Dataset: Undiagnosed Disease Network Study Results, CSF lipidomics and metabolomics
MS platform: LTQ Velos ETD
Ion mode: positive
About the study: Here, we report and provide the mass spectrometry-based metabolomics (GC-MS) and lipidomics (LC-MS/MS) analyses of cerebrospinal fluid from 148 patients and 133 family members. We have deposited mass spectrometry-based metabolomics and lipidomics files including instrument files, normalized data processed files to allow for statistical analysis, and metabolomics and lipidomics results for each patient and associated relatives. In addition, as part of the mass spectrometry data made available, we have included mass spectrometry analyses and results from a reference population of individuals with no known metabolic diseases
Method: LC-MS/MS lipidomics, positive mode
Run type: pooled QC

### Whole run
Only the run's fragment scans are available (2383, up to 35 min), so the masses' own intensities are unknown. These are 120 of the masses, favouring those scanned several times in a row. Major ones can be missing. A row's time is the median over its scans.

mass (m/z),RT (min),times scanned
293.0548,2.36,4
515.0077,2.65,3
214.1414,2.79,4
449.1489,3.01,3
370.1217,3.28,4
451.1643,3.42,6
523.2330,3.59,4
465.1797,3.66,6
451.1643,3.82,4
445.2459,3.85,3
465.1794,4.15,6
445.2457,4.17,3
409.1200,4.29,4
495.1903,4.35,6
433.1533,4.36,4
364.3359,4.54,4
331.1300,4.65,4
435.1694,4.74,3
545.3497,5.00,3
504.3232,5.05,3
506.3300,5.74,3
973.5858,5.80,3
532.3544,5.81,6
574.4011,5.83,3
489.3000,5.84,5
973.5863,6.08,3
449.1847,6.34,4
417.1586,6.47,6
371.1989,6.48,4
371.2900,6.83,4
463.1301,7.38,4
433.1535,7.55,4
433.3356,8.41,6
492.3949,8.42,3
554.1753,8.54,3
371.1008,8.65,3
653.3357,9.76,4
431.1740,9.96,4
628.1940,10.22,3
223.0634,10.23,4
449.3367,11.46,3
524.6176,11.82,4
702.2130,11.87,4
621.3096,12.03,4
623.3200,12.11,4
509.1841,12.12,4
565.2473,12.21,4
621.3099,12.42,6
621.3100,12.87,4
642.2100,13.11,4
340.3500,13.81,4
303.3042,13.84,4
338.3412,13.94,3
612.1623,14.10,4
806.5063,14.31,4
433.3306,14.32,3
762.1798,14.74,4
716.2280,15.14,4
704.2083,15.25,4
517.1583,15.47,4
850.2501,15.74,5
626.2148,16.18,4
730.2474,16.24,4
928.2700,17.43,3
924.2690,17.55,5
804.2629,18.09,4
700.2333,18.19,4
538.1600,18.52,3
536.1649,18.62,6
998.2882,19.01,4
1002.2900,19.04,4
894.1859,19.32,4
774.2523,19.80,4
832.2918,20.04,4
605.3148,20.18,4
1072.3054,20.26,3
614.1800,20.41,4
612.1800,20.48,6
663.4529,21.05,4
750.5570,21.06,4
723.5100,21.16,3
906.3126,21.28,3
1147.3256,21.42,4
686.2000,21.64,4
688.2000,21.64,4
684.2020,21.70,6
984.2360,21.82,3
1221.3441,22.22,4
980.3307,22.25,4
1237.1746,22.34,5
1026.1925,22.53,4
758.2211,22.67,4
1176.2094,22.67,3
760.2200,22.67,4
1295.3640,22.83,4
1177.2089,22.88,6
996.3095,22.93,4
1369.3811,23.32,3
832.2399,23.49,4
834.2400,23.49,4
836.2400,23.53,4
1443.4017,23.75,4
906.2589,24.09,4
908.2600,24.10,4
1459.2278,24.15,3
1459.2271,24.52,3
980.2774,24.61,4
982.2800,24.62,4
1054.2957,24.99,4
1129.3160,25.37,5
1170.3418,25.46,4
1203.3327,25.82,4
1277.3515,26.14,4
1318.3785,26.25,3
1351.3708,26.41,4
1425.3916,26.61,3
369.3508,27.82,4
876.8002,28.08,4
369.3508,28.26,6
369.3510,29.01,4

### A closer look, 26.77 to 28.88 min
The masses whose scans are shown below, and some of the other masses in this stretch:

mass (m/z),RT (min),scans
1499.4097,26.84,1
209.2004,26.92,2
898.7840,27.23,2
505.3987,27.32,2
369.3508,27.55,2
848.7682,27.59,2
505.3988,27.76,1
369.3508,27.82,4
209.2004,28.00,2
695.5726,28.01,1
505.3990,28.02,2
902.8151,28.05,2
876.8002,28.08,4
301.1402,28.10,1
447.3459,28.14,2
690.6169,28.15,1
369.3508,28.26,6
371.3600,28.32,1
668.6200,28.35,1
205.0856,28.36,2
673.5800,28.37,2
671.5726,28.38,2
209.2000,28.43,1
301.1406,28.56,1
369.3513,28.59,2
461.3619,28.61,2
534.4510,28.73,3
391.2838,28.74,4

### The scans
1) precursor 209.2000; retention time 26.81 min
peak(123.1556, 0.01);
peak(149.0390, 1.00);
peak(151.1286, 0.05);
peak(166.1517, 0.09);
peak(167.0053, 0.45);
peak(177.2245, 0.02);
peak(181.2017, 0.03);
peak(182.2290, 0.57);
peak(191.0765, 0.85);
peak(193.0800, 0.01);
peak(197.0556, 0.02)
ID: Ion formula probably C13H25N2+. This scan alone may not settle the call. Much of the strong signal is not assigned to this ion.

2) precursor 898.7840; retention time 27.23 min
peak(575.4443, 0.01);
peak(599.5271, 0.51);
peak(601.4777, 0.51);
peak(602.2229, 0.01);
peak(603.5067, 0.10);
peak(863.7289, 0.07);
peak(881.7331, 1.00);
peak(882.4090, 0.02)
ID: Ion formula probably C57H104NO6+. This scan alone may not settle the call.

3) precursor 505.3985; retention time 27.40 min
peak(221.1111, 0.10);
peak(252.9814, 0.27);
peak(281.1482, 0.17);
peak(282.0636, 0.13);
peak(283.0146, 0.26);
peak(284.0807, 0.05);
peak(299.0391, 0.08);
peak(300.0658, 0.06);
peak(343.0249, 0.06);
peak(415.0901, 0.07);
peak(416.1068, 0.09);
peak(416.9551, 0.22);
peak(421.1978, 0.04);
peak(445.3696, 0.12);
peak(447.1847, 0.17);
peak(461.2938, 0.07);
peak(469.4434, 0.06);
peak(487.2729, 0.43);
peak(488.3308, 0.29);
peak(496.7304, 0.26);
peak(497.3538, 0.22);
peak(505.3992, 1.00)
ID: Ion formula probably C30H53N2O4+. This scan alone may not settle the call. Much of the strong signal is not assigned to this ion.

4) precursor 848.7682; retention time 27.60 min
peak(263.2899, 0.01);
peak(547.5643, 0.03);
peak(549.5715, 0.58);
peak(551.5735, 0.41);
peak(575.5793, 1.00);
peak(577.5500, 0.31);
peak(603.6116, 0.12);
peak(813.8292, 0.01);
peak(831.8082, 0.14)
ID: Ion formula probably C53H102NO6+.
Peak formulas, by exact mass:
  603.6116 C41H79O2+
  575.5793 C39H75O2+
  551.5735 C37H75O2+

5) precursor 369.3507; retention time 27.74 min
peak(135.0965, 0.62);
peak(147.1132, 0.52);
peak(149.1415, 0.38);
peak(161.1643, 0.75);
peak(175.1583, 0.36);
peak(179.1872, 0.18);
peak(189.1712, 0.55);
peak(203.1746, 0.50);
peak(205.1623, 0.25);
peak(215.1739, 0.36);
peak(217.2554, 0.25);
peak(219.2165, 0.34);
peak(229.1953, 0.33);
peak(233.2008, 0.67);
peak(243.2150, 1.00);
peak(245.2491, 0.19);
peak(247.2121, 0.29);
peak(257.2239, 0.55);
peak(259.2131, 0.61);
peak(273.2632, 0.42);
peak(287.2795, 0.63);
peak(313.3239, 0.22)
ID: Ion formula probably C27H45+. This scan alone may not settle the call. Much of the strong signal is not assigned to this ion.

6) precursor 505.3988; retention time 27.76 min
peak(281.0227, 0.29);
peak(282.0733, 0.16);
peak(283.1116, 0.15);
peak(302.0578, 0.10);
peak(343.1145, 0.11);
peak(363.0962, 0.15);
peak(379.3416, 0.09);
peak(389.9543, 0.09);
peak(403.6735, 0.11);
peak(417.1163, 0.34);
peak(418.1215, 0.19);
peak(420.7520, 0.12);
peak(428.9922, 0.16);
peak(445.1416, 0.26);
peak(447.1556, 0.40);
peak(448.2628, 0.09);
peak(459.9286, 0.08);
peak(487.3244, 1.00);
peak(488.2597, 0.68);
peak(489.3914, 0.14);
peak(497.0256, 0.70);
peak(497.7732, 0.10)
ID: Ion formula probably C30H53N2O4+. This scan alone may not settle the call. Much of the strong signal is not assigned to this ion.

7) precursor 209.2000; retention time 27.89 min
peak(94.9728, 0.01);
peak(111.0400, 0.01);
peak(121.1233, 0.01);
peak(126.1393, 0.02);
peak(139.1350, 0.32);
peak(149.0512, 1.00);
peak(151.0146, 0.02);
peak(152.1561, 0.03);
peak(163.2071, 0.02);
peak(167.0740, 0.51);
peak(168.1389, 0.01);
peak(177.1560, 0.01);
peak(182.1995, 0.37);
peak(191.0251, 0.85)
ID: Ion formula probably C13H25N2+. This scan alone may not settle the call. Much of the strong signal is not assigned to this ion.

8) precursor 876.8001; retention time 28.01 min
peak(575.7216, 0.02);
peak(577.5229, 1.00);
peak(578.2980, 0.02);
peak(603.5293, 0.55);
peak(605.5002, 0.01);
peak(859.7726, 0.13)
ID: Lipid: TG 52:2 (C55H102O6, [M+NH4]+). Only the total of carbons and double bonds is known.
Peak formulas, by exact mass:
  859.7726 C55H103O6+ loss of NH3
  577.5229 C37H69O4+

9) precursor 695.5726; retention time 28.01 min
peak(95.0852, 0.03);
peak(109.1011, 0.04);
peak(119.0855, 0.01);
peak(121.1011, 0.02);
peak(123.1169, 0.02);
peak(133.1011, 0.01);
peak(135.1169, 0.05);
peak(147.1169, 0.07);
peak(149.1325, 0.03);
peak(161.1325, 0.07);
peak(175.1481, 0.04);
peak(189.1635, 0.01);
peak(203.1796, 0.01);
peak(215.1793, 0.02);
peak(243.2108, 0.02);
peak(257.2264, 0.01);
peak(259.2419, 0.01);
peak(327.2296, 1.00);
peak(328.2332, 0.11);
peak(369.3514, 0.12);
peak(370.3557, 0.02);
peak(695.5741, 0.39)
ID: Likely the lipid CE 20:4 (C47H76O2, [M+Na]+). Confidence 0.79.
Peak formulas, by exact mass:
  695.5741 C47H76NaO2+ precursor
  327.2296 C20H32NaO2+
  161.1325 C12H17+
  147.1169 C11H15+
  135.1169 C10H15+

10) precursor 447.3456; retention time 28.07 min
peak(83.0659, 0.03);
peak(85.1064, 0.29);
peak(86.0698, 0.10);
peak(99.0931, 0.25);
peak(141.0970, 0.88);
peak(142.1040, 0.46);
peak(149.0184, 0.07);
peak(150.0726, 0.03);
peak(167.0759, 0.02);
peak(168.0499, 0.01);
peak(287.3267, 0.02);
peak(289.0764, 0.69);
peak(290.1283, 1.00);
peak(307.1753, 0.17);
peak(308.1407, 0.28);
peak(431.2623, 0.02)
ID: Ion formula probably C28H47O4+. This scan alone may not settle the call. Much of the strong signal is not assigned to this ion.

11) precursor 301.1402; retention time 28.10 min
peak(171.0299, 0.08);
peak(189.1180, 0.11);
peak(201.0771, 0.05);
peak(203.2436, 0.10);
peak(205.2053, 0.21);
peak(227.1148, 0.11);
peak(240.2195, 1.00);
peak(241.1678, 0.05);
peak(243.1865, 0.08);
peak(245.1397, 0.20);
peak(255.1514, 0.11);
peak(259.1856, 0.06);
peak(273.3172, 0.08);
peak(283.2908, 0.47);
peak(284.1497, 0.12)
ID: Composition C16H22NaO4+; not identified further. Another ion of the same compound would help confirm this.

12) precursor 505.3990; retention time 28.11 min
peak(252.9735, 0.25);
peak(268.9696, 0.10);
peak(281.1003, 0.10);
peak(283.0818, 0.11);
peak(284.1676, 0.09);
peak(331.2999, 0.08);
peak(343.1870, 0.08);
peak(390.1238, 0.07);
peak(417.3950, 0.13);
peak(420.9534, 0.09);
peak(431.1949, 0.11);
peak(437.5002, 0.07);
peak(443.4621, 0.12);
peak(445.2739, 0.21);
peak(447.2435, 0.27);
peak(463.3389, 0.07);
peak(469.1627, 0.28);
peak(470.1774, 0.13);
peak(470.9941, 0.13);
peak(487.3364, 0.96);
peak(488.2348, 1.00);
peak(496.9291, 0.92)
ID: Ion formula probably C30H53N2O4+. This scan alone may not settle the call. Much of the strong signal is not assigned to this ion.

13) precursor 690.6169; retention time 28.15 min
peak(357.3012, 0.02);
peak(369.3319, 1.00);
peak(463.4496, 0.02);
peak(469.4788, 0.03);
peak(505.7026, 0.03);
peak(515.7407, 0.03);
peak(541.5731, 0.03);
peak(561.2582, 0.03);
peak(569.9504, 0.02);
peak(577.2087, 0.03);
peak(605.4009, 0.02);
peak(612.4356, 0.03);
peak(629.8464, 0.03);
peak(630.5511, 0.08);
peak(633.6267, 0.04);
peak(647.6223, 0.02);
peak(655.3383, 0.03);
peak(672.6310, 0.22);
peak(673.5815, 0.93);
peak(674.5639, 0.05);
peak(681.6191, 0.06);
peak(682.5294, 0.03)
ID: Ion formula probably C47H80NO2+. This scan alone may not settle the call.

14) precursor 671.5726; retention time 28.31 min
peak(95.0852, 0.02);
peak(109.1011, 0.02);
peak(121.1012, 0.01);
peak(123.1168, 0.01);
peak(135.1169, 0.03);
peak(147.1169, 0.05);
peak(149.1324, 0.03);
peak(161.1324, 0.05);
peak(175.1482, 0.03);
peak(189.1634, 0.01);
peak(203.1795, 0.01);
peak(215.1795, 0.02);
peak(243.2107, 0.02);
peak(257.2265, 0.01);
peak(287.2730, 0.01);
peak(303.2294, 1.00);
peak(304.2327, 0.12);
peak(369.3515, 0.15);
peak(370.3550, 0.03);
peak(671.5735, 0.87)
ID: Tentatively the lipid CE 18:2 (C45H76O2, [M+Na]+). Confidence 0.58.
Peak formulas, by exact mass:
  671.5735 C45H76NaO2+ precursor
  303.2294 C18H32NaO2+
  161.1324 C12H17+
  147.1169 C11H15+

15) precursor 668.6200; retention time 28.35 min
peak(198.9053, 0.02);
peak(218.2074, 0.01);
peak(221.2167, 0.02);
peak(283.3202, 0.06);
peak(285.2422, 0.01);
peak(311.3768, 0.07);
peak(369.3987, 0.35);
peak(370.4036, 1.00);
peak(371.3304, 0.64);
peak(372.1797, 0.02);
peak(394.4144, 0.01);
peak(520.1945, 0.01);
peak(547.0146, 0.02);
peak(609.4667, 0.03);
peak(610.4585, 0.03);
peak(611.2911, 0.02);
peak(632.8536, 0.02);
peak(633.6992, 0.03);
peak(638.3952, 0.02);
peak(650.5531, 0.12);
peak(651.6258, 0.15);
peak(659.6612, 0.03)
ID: Ion formula probably C41H82NO5+. Confidence 0.76.
Peak formulas, by exact mass:
  370.4036 C24H52NO+

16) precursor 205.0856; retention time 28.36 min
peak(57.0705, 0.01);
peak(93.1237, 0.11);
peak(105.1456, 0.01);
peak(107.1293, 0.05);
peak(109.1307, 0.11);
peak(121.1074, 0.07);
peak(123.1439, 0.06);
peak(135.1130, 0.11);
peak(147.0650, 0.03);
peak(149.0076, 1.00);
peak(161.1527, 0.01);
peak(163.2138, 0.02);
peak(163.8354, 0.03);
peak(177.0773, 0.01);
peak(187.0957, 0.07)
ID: Composition C12H13O3+; not identified further. This scan alone may not settle the call. Much of the strong signal is not assigned to this ion.

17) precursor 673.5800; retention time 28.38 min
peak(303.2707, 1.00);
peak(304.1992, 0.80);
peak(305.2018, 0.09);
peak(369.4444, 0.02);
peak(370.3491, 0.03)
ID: Ion formula probably C41H78NaO5+. Another ion of the same compound would help confirm this. Confidence 0.65.
Peak formulas, by exact mass:
  303.2707 C21H35O+

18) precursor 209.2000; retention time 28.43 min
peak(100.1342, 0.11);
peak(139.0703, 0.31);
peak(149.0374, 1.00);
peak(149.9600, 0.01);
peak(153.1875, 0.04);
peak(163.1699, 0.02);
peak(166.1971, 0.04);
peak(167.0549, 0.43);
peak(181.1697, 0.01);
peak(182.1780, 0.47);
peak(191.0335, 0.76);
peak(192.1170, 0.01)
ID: Ion formula probably C13H25N2+. This scan alone may not settle the call. Much of the strong signal is not assigned to this ion.

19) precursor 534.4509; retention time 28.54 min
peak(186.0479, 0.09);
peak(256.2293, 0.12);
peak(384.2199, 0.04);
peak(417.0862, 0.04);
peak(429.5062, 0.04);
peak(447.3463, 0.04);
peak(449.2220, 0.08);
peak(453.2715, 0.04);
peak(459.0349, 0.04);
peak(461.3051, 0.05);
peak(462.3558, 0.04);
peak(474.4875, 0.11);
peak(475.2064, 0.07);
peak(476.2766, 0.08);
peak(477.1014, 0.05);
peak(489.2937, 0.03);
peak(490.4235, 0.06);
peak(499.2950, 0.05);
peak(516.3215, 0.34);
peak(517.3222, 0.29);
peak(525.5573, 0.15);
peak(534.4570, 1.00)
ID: Ion formula probably C33H60NO4+. This scan alone may not settle the call.

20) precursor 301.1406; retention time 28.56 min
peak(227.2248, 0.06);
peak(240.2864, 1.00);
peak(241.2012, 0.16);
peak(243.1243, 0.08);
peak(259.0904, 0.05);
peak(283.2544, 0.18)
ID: Composition C16H22NaO4+; not identified further. Another ion of the same compound would help confirm this.

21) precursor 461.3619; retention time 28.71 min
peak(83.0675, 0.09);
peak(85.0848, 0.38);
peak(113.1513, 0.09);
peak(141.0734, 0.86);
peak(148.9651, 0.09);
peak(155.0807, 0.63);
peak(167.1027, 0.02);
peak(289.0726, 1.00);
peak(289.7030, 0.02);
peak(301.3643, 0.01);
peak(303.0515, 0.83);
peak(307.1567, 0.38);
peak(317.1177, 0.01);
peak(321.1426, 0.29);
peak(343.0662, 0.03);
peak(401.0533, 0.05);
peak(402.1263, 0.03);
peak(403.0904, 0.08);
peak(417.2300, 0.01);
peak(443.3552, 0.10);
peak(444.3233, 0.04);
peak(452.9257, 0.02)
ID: Ion formula probably C29H49O4+. Another ion of the same compound would help confirm this. Much of the strong signal is not assigned to this ion.

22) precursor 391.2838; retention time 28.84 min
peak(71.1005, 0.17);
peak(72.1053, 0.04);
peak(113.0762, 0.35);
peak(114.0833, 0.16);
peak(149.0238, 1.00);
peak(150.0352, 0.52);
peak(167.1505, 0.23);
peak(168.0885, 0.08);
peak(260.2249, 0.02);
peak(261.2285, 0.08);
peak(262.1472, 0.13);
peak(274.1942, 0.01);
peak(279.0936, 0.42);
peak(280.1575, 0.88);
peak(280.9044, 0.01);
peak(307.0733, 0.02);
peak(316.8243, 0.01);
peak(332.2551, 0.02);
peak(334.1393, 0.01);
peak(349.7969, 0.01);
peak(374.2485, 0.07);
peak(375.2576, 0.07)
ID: Likely formula C24H38O4 ([M+H]+, ion C24H39O4+). Much of the strong signal is not assigned to this ion.

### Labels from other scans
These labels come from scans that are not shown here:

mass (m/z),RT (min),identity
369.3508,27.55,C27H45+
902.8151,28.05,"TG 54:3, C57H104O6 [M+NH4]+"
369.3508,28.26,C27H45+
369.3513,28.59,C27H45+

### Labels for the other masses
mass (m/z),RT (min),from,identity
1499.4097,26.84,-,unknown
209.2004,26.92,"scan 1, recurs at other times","tentatively C13H25N2+ (the spectrum may be mixed) (perhaps background, or a peak's tail)"
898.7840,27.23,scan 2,tentatively C57H104NO6+
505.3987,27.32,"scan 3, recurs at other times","tentatively C30H53N2O4+ (the spectrum may be mixed) (perhaps background, or a peak's tail)"
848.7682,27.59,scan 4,tentatively C53H102NO6+
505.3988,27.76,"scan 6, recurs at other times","tentatively C30H53N2O4+ (the spectrum may be mixed) (perhaps background, or a peak's tail)"
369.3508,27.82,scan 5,tentatively C27H45+ (the spectrum may be mixed)
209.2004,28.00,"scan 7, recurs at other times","tentatively C13H25N2+ (the spectrum may be mixed) (perhaps background, or a peak's tail)"
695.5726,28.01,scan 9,"likely CE 20:4, C47H76O2 [M+Na]+"
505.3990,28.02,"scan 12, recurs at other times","tentatively C30H53N2O4+ (the spectrum may be mixed) (perhaps background, or a peak's tail)"
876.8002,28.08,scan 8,"TG 52:2, C55H102O6 [M+NH4]+"
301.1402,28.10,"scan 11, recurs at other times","probably C16H22NaO4+ (perhaps background, or a peak's tail)"
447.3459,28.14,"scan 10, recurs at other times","tentatively C28H47O4+ (the spectrum may be mixed) (perhaps background, or a peak's tail)"
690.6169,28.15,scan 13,tentatively C47H80NO2+
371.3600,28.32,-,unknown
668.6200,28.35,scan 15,tentatively C41H82NO5+
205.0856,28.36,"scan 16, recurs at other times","probably C12H13O3+ (the spectrum may be mixed) (perhaps background, or a peak's tail)"
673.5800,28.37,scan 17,tentatively C41H78NaO5+
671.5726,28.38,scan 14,"tentatively CE 18:2, C45H76O2 [M+Na]+"
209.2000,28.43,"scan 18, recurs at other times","tentatively C13H25N2+ (the spectrum may be mixed) (perhaps background, or a peak's tail)"
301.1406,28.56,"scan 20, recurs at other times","probably C16H22NaO4+ (perhaps background, or a peak's tail)"
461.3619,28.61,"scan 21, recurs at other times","tentatively C29H49O4+ (the spectrum may be mixed) (perhaps background, or a peak's tail)"
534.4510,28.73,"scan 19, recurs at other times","tentatively C33H60NO4+ (perhaps background, or a peak's tail)"
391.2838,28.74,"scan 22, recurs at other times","probably C24H38O4 [M+H]+ (the spectrum may be mixed) (perhaps background, or a peak's tail)"